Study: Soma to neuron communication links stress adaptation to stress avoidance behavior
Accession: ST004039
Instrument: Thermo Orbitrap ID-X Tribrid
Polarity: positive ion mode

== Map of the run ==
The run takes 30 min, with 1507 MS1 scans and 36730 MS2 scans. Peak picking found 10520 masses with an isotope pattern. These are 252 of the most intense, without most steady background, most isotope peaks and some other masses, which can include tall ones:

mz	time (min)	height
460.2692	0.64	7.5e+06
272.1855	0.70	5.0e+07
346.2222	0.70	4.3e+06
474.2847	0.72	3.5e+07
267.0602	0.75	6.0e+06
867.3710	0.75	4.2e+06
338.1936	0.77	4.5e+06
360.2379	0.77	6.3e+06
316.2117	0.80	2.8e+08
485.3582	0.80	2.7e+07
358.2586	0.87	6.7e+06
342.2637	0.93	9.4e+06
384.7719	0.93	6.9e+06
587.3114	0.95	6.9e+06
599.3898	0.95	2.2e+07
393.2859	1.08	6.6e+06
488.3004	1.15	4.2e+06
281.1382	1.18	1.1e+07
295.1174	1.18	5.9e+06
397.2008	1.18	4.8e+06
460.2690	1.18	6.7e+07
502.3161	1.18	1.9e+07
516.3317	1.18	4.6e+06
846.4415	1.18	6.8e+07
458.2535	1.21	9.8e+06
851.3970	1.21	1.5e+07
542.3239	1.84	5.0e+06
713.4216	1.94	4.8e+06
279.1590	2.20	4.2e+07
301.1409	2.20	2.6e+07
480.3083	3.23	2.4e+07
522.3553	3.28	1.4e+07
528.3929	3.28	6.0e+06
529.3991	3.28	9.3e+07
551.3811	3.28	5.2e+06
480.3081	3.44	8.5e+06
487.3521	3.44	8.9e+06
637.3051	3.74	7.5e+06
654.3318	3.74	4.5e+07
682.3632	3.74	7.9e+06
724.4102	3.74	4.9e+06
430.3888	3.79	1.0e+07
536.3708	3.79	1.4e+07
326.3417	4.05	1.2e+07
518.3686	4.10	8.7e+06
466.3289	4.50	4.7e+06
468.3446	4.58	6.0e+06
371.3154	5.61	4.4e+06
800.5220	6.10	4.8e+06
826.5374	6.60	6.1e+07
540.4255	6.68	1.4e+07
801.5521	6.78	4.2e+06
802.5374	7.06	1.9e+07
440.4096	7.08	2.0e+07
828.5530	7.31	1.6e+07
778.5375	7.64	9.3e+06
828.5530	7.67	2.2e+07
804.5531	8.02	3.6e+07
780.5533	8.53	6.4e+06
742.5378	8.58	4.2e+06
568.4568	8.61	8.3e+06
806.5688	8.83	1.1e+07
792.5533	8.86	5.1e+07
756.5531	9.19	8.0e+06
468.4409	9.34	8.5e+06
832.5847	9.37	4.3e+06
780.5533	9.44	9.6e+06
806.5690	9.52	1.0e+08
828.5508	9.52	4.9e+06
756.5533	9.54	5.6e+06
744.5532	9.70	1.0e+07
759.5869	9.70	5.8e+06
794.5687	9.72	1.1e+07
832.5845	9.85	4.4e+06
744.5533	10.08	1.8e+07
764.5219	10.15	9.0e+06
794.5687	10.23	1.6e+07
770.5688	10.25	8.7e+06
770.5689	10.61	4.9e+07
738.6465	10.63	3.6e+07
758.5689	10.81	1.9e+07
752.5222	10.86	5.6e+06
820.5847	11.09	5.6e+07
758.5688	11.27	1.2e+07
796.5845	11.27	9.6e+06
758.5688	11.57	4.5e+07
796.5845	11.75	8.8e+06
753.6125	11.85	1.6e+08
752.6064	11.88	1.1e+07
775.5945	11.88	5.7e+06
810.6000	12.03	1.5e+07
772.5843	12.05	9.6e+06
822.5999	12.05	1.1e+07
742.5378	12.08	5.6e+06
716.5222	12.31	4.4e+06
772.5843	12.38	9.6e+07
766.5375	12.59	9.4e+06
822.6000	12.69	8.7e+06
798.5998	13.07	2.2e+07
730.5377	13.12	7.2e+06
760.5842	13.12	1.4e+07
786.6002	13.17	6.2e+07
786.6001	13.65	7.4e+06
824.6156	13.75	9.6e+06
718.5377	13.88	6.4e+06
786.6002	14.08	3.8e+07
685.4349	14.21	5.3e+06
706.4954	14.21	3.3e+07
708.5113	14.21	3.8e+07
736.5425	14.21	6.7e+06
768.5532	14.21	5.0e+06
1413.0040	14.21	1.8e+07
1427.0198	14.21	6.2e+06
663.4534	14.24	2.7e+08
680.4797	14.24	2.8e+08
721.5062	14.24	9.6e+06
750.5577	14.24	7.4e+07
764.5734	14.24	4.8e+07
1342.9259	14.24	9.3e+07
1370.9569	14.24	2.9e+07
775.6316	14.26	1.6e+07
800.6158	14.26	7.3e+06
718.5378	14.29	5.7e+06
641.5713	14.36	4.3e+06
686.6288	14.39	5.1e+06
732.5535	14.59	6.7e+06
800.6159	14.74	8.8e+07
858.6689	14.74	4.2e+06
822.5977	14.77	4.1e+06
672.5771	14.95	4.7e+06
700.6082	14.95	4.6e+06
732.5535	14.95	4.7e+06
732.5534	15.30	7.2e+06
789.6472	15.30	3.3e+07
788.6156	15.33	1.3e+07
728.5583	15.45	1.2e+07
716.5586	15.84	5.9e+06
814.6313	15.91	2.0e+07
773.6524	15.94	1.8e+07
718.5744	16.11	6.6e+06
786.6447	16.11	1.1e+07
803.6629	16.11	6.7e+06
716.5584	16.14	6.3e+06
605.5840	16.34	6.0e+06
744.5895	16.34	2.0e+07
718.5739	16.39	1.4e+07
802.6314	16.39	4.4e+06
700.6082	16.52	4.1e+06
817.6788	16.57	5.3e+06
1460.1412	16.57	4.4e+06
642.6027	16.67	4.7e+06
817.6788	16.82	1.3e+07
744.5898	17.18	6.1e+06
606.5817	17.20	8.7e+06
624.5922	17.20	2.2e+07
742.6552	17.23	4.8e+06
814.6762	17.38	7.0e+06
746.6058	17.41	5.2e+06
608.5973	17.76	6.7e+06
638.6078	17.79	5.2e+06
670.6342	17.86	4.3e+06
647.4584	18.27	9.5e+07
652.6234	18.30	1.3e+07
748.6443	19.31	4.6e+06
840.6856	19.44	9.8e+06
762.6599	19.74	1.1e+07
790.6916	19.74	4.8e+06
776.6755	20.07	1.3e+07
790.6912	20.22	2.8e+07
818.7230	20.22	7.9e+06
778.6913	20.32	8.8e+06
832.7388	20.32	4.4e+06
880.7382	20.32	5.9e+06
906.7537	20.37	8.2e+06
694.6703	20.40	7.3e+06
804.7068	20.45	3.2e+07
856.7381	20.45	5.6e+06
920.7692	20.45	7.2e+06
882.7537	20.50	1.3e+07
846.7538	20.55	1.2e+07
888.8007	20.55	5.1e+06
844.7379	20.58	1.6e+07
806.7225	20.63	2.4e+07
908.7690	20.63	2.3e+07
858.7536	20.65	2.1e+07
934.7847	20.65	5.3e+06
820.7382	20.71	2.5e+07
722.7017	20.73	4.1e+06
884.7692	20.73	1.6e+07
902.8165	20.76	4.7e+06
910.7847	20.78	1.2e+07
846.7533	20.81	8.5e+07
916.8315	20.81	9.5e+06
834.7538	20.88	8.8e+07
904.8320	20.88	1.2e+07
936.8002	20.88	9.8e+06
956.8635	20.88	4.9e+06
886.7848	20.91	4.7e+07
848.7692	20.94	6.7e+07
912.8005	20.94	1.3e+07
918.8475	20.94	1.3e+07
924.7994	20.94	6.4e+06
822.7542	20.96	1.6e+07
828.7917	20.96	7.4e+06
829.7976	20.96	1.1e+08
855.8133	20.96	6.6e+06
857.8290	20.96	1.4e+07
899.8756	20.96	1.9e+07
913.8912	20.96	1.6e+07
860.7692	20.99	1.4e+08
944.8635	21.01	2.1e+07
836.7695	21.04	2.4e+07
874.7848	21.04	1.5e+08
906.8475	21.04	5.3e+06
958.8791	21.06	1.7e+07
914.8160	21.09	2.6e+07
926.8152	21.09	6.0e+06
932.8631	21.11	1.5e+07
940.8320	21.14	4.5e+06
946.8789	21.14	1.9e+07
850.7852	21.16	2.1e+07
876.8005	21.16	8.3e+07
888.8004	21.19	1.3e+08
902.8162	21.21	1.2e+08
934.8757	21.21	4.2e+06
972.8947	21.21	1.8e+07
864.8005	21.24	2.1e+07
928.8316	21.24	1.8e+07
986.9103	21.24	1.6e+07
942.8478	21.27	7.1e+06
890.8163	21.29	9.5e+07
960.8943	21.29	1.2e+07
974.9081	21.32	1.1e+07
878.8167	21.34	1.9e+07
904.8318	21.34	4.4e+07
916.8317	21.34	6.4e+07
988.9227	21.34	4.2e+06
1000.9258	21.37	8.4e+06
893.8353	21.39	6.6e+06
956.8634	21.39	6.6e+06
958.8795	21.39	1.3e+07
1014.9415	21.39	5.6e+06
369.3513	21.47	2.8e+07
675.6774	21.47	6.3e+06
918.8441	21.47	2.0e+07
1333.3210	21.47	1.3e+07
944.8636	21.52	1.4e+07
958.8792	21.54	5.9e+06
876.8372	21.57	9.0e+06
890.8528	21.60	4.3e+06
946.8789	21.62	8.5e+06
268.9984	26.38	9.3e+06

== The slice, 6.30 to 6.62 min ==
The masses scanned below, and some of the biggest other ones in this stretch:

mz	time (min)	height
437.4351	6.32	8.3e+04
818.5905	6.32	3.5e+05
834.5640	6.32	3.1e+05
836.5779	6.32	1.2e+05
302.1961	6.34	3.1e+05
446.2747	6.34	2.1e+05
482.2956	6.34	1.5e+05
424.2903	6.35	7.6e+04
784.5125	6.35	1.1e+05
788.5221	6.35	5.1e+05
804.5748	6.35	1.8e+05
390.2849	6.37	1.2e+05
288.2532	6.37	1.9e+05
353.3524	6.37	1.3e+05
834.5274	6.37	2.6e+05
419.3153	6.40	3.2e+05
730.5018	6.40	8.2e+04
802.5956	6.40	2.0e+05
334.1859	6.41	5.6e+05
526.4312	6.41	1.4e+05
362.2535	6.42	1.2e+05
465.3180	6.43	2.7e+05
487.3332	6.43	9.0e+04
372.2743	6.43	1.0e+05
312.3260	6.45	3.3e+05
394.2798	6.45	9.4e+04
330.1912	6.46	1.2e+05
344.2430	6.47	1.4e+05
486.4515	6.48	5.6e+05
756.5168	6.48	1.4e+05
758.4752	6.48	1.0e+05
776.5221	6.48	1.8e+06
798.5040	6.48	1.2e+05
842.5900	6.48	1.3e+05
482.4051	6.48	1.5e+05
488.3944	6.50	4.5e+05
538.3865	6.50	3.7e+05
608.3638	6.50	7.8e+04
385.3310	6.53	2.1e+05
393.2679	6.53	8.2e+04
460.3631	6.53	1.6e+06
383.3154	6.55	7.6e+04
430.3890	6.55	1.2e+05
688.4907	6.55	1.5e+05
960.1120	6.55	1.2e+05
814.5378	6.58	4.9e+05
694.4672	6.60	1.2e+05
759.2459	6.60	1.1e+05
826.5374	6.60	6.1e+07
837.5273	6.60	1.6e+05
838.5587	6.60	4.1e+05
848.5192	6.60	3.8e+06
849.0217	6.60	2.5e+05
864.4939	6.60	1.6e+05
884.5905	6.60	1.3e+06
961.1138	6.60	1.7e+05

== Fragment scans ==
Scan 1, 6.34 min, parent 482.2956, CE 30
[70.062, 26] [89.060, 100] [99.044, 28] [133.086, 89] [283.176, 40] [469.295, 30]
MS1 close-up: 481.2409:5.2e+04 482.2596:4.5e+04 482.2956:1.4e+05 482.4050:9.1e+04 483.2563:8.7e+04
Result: Composition C22H44NO10+; not identified further. Estimated probability 0.98.
Peak assignments:
  89.060 C4H9O2+
  99.044 C5H7O2+
  133.086 C6H13O3+

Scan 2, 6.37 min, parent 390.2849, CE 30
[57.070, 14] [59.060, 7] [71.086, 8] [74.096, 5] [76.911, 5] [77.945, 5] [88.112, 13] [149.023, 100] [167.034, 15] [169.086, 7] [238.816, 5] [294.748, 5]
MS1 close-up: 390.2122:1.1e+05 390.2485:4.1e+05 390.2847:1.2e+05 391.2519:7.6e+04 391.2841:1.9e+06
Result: Best ion formula, uncertain: C20H40NO6+. This ion alone may not settle the call. Estimated probability 0.88. The spectrum may be mixed.
Peak assignments:
  57.070 C4H9+
  71.086 C5H11+
  74.096 C4H12N+
  88.112 C5H14N+
  149.023 C8H5O3+
  167.034 C8H7O4+
  169.086 C9H13O3+

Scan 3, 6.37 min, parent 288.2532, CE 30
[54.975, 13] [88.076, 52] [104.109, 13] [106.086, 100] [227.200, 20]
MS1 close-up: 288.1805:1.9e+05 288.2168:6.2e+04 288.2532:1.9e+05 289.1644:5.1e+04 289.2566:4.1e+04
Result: [M+H]+ of C16H33NO3: Lauryl diethanolamide, CCCCCCCCCCCC(=O)N(CCO)CCO, or an isomer much like it. Estimated probability 0.98. Likely class: Fatty Acyls.
Possible structures for C16H33NO3 [M+H]+ (probability):
  Lauryl diethanolamide, CCCCCCCCCCCC(=O)N(CCO)CCO 0.16
  not listed 0.84
Peak assignments:
  88.076 C4H10NO+
  106.086 C4H12NO2+
  227.200 C14H27O2+ loss of C2H7NO

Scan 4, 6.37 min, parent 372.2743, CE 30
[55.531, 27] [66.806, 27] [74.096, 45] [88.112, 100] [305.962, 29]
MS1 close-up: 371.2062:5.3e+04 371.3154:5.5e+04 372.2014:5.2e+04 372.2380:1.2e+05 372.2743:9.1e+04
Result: Best ion formula, uncertain: C20H38NO5+. Estimated probability 0.89. The spectrum may be mixed.
Possible structures for C20H34O5 [M+NH4]+ (probability):
  PGD1, CCCCCC(O)C=CC1C(=O)CC(O)C1CCCCCCC(=O)O 0.19
  not listed 0.81
Peak assignments:
  74.096 C4H12N+
  88.112 C5H14N+

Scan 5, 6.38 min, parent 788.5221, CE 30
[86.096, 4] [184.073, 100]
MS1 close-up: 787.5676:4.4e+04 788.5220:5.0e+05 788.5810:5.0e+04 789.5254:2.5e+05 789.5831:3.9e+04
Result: Best ion formula, uncertain: C45H75NO8P+. Estimated probability 0.82. Likely class: Glycerophospholipids.
Peak assignments:
  86.096 C5H12N+
  184.073 C5H15NO4P+

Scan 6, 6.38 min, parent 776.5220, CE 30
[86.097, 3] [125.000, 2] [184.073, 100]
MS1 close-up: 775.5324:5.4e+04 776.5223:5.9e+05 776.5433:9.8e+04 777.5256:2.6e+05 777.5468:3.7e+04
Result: Lipid: PC 36:7 (C44H74NO8P, [M+H]+).
Peak assignments:
  184.073 C5H15NO4P+

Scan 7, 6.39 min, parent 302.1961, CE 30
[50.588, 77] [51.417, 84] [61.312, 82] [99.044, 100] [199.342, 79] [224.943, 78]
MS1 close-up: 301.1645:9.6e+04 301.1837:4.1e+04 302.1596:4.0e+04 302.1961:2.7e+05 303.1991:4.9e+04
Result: Composition C15H28NO5+; not identified further. This scan alone may not settle the call. Much of the strong signal is not assigned to this ion.

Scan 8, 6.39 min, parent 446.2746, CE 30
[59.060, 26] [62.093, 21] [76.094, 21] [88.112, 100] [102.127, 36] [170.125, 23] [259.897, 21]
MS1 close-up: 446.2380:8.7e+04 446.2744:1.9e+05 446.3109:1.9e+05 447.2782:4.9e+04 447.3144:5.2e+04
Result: Fragments with one fitting formula: 102.127 C6H16N+, 88.112 C5H14N+, 59.060 C2H7N2+. No formula scored well. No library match. The spectrum may be mixed.

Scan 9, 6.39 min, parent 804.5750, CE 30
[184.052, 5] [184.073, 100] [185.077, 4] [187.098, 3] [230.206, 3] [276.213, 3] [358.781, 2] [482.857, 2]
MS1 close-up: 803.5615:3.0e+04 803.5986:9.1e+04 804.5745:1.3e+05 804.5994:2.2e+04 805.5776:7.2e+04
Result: Likely formula C43H82NO10P ([M+H]+, ion C43H83NO10P+). Estimated probability 0.71.
Peak assignments:
  184.073 C5H15NO4P+

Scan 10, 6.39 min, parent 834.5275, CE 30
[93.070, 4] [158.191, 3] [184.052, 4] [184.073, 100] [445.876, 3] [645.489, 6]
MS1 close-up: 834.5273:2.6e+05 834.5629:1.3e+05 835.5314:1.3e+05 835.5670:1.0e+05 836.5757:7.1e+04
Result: Best ion formula, uncertain: C46H77NO10P+. Estimated probability 0.72.
Peak assignments:
  184.073 C5H15NO4P+

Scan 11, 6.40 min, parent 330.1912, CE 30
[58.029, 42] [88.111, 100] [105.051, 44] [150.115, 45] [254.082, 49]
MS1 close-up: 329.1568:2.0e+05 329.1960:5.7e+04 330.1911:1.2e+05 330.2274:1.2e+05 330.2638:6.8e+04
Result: Composition C16H28NO6+; not identified further. This scan alone may not settle the call. Estimated probability 0.95. The spectrum may be mixed.
Peak assignments:
  58.029 C2H4NO+
  88.111 C5H14N+

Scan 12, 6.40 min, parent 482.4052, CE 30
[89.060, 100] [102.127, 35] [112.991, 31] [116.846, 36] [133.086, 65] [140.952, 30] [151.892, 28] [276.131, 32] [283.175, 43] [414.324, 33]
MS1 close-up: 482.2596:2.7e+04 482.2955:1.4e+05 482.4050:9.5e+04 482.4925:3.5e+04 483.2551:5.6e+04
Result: Composition C25H56NO7+; not identified further. Estimated probability 0.96. Likely class: Organooxygen compounds. This scan alone may not settle the call. The spectrum may be mixed.
Peak assignments:
  283.175 C12H27O7+

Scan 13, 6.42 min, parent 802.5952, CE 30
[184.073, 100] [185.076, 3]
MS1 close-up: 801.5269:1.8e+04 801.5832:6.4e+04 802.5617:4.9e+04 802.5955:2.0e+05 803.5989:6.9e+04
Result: Lipid PC 36:2;O (C44H84NO9P, [M+H]+); chains and positions are not fixed. Estimated probability 0.91.
Peak assignments:
  184.073 C5H15NO4P+

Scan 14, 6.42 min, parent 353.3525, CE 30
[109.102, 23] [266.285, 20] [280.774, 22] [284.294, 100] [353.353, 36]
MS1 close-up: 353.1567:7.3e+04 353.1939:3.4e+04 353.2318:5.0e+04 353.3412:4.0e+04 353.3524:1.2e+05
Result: Composition C22H45N2O+; not identified further. Estimated probability 0.93.
Possible structures for C22H44N2O [M+H]+ (probability):
  N-[(E)-butylideneamino]octadecanamide, CCCC=NNC(=O)CCCCCCCCCCCCCCCCC 0.10
  not listed 0.90
Peak assignments:
  109.102 C8H13+
  284.294 C18H38NO+ loss of C4H7N
  353.353 C22H45N2O+ precursor

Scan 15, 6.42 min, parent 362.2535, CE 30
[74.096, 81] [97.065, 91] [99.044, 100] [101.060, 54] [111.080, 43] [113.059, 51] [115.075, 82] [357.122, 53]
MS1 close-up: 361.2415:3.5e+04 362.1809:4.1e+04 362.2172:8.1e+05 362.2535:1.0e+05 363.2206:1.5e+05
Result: Composition C18H36NO6+; not identified further. Estimated probability 0.92.
Peak assignments:
  74.096 C4H12N+
  97.065 C6H9O+
  99.044 C5H7O2+
  101.060 C5H9O2+
  111.080 C7H11O+
  113.059 C6H9O2+
  115.075 C6H11O2+

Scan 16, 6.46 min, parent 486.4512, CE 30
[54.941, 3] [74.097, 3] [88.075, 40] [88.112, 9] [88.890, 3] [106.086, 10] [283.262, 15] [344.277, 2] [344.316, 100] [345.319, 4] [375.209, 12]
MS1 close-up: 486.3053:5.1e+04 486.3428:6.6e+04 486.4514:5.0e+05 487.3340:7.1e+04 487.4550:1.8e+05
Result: Best ion formula, uncertain: C29H60NO4+. Estimated probability 0.51.
Peak assignments:
  88.075 C4H10NO+
  88.112 C5H14N+
  106.086 C4H12NO2+
  283.262 C18H35O2+
  344.316 C20H42NO3+

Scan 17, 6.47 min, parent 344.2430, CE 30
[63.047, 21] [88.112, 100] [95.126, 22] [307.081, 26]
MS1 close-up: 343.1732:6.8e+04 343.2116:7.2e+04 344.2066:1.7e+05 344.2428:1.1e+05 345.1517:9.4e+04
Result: Composition C18H34NO5+; not identified further. Estimated probability 0.92.
Peak assignments:
  88.112 C5H14N+

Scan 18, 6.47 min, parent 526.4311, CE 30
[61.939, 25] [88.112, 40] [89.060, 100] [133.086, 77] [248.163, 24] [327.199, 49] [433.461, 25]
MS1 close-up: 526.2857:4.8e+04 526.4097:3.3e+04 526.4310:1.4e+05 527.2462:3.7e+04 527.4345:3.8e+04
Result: Composition C27H60NO8+; not identified further. Estimated probability 0.94. Likely class: Organooxygen compounds.
Peak assignments:
  248.163 C15H22NO2+

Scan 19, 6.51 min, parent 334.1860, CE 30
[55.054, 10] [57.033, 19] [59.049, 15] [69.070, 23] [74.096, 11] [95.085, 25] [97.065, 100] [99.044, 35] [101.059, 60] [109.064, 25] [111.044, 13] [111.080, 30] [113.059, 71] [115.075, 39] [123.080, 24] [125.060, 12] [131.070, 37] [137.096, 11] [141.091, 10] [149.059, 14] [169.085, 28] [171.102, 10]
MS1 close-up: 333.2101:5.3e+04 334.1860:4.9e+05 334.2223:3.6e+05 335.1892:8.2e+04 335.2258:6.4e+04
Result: Composition C15H28NO7+; not identified further. Estimated probability 0.98.
Peak assignments:
  55.054 C4H7+
  57.033 C3H5O+
  59.049 C3H7O+
  69.070 C5H9+
  95.085 C7H11+
  97.065 C6H9O+
  99.044 C5H7O2+
  101.059 C5H9O2+
  109.064 C7H9O+
  111.044 C6H7O2+
  111.080 C7H11O+
  113.059 C6H9O2+
  115.075 C6H11O2+
  123.080 C8H11O+
  125.060 C7H9O2+
  131.070 C6H11O3+
  137.096 C9H13O+
  141.091 C8H13O2+
  149.059 C9H9O2+
  169.085 C9H13O3+
  171.102 C9H15O3+

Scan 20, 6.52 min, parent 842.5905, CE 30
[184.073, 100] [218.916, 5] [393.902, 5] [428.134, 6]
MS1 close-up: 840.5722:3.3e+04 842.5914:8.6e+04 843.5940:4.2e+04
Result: Composition C46H85NO10P+; not identified further. Estimated probability 0.92.
Peak assignments:
  184.073 C5H15NO4P+

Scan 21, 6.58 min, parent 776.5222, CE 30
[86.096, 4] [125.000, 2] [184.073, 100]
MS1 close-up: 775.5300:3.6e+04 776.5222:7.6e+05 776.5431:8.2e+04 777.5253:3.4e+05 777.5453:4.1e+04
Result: Likely formula C44H74NO8P ([M+H]+, ion C44H75NO8P+). Estimated probability 0.98. Likely class: Glycerophospholipids.
Peak assignments:
  184.073 C5H15NO4P+

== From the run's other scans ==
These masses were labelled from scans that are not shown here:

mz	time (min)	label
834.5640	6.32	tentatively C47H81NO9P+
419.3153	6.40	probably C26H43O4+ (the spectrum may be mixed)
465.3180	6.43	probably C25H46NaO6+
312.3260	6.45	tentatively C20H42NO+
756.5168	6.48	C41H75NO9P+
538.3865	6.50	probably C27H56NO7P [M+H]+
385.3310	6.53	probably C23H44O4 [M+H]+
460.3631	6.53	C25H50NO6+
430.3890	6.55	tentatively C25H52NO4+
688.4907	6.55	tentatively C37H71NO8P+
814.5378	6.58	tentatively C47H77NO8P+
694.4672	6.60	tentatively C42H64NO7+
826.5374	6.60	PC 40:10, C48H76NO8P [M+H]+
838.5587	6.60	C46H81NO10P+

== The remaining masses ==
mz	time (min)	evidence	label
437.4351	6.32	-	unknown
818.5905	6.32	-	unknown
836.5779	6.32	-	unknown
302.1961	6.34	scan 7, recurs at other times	probably C15H28NO5+ (the spectrum may be mixed) (perhaps background, or a peak's tail)
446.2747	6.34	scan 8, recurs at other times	unknown (perhaps background, or a peak's tail)
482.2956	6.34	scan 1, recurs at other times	C22H44NO10+ (perhaps background, or a peak's tail)
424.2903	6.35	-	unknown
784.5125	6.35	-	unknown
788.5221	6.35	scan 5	tentatively C45H75NO8P+
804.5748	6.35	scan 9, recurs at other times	probably C43H82NO10P [M+H]+ (perhaps background, or a peak's tail)
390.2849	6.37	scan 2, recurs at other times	tentatively C20H40NO6+ (the spectrum may be mixed) (perhaps background, or a peak's tail)
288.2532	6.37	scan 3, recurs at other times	Lauryl diethanolamide or an isomer, C16H33NO3 [M+H]+, usually a lab contaminant (perhaps background, or a peak's tail)
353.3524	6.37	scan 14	C22H45N2O+
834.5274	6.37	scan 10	tentatively C46H77NO10P+
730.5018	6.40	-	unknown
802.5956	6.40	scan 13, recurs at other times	PC 36:2;O, C44H84NO9P [M+H]+ (perhaps background, or a peak's tail)
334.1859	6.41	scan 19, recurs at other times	C15H28NO7+ (perhaps background, or a peak's tail)
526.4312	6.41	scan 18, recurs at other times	C27H60NO8+ (perhaps background, or a peak's tail)
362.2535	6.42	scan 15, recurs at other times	C18H36NO6+ (perhaps background, or a peak's tail)
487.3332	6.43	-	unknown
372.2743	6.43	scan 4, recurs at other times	tentatively C20H38NO5+ (the spectrum may be mixed) (perhaps background, or a peak's tail)
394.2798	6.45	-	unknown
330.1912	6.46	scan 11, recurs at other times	probably C16H28NO6+ (the spectrum may be mixed) (perhaps background, or a peak's tail)
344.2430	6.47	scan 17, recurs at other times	C18H34NO5+ (perhaps background, or a peak's tail)
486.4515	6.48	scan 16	tentatively C29H60NO4+
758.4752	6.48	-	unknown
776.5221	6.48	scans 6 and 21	PC 36:7, C44H74NO8P [M+H]+
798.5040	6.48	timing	probably [M+Na]+ of the molecule that gives 776.5221 (PC 36:7)
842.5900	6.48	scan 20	C46H85NO10P+
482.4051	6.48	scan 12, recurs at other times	probably C25H56NO7+ (the spectrum may be mixed) (perhaps background, or a peak's tail)
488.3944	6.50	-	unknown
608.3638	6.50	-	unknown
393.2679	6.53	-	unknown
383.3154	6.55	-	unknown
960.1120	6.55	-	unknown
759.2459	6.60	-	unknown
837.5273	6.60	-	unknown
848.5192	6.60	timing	probably [M+Na]+ of the molecule that gives 826.5374 (PC 40:10)
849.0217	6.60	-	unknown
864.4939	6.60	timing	probably [M+K]+ of the molecule that gives 826.5374 (PC 40:10)
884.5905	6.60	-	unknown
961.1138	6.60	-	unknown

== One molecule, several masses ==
- At 6.48 min, 2 masses probably come from one molecule, PC 36:7 (C44H74NO8P): 776.5221 [M+H]+ and 798.5040 [M+Na]+.
- At 6.60 min, 3 masses probably come from one molecule, PC 40:10 (C48H76NO8P): 826.5374 [M+H]+, 848.5192 [M+Na]+ and 864.4939 [M+K]+.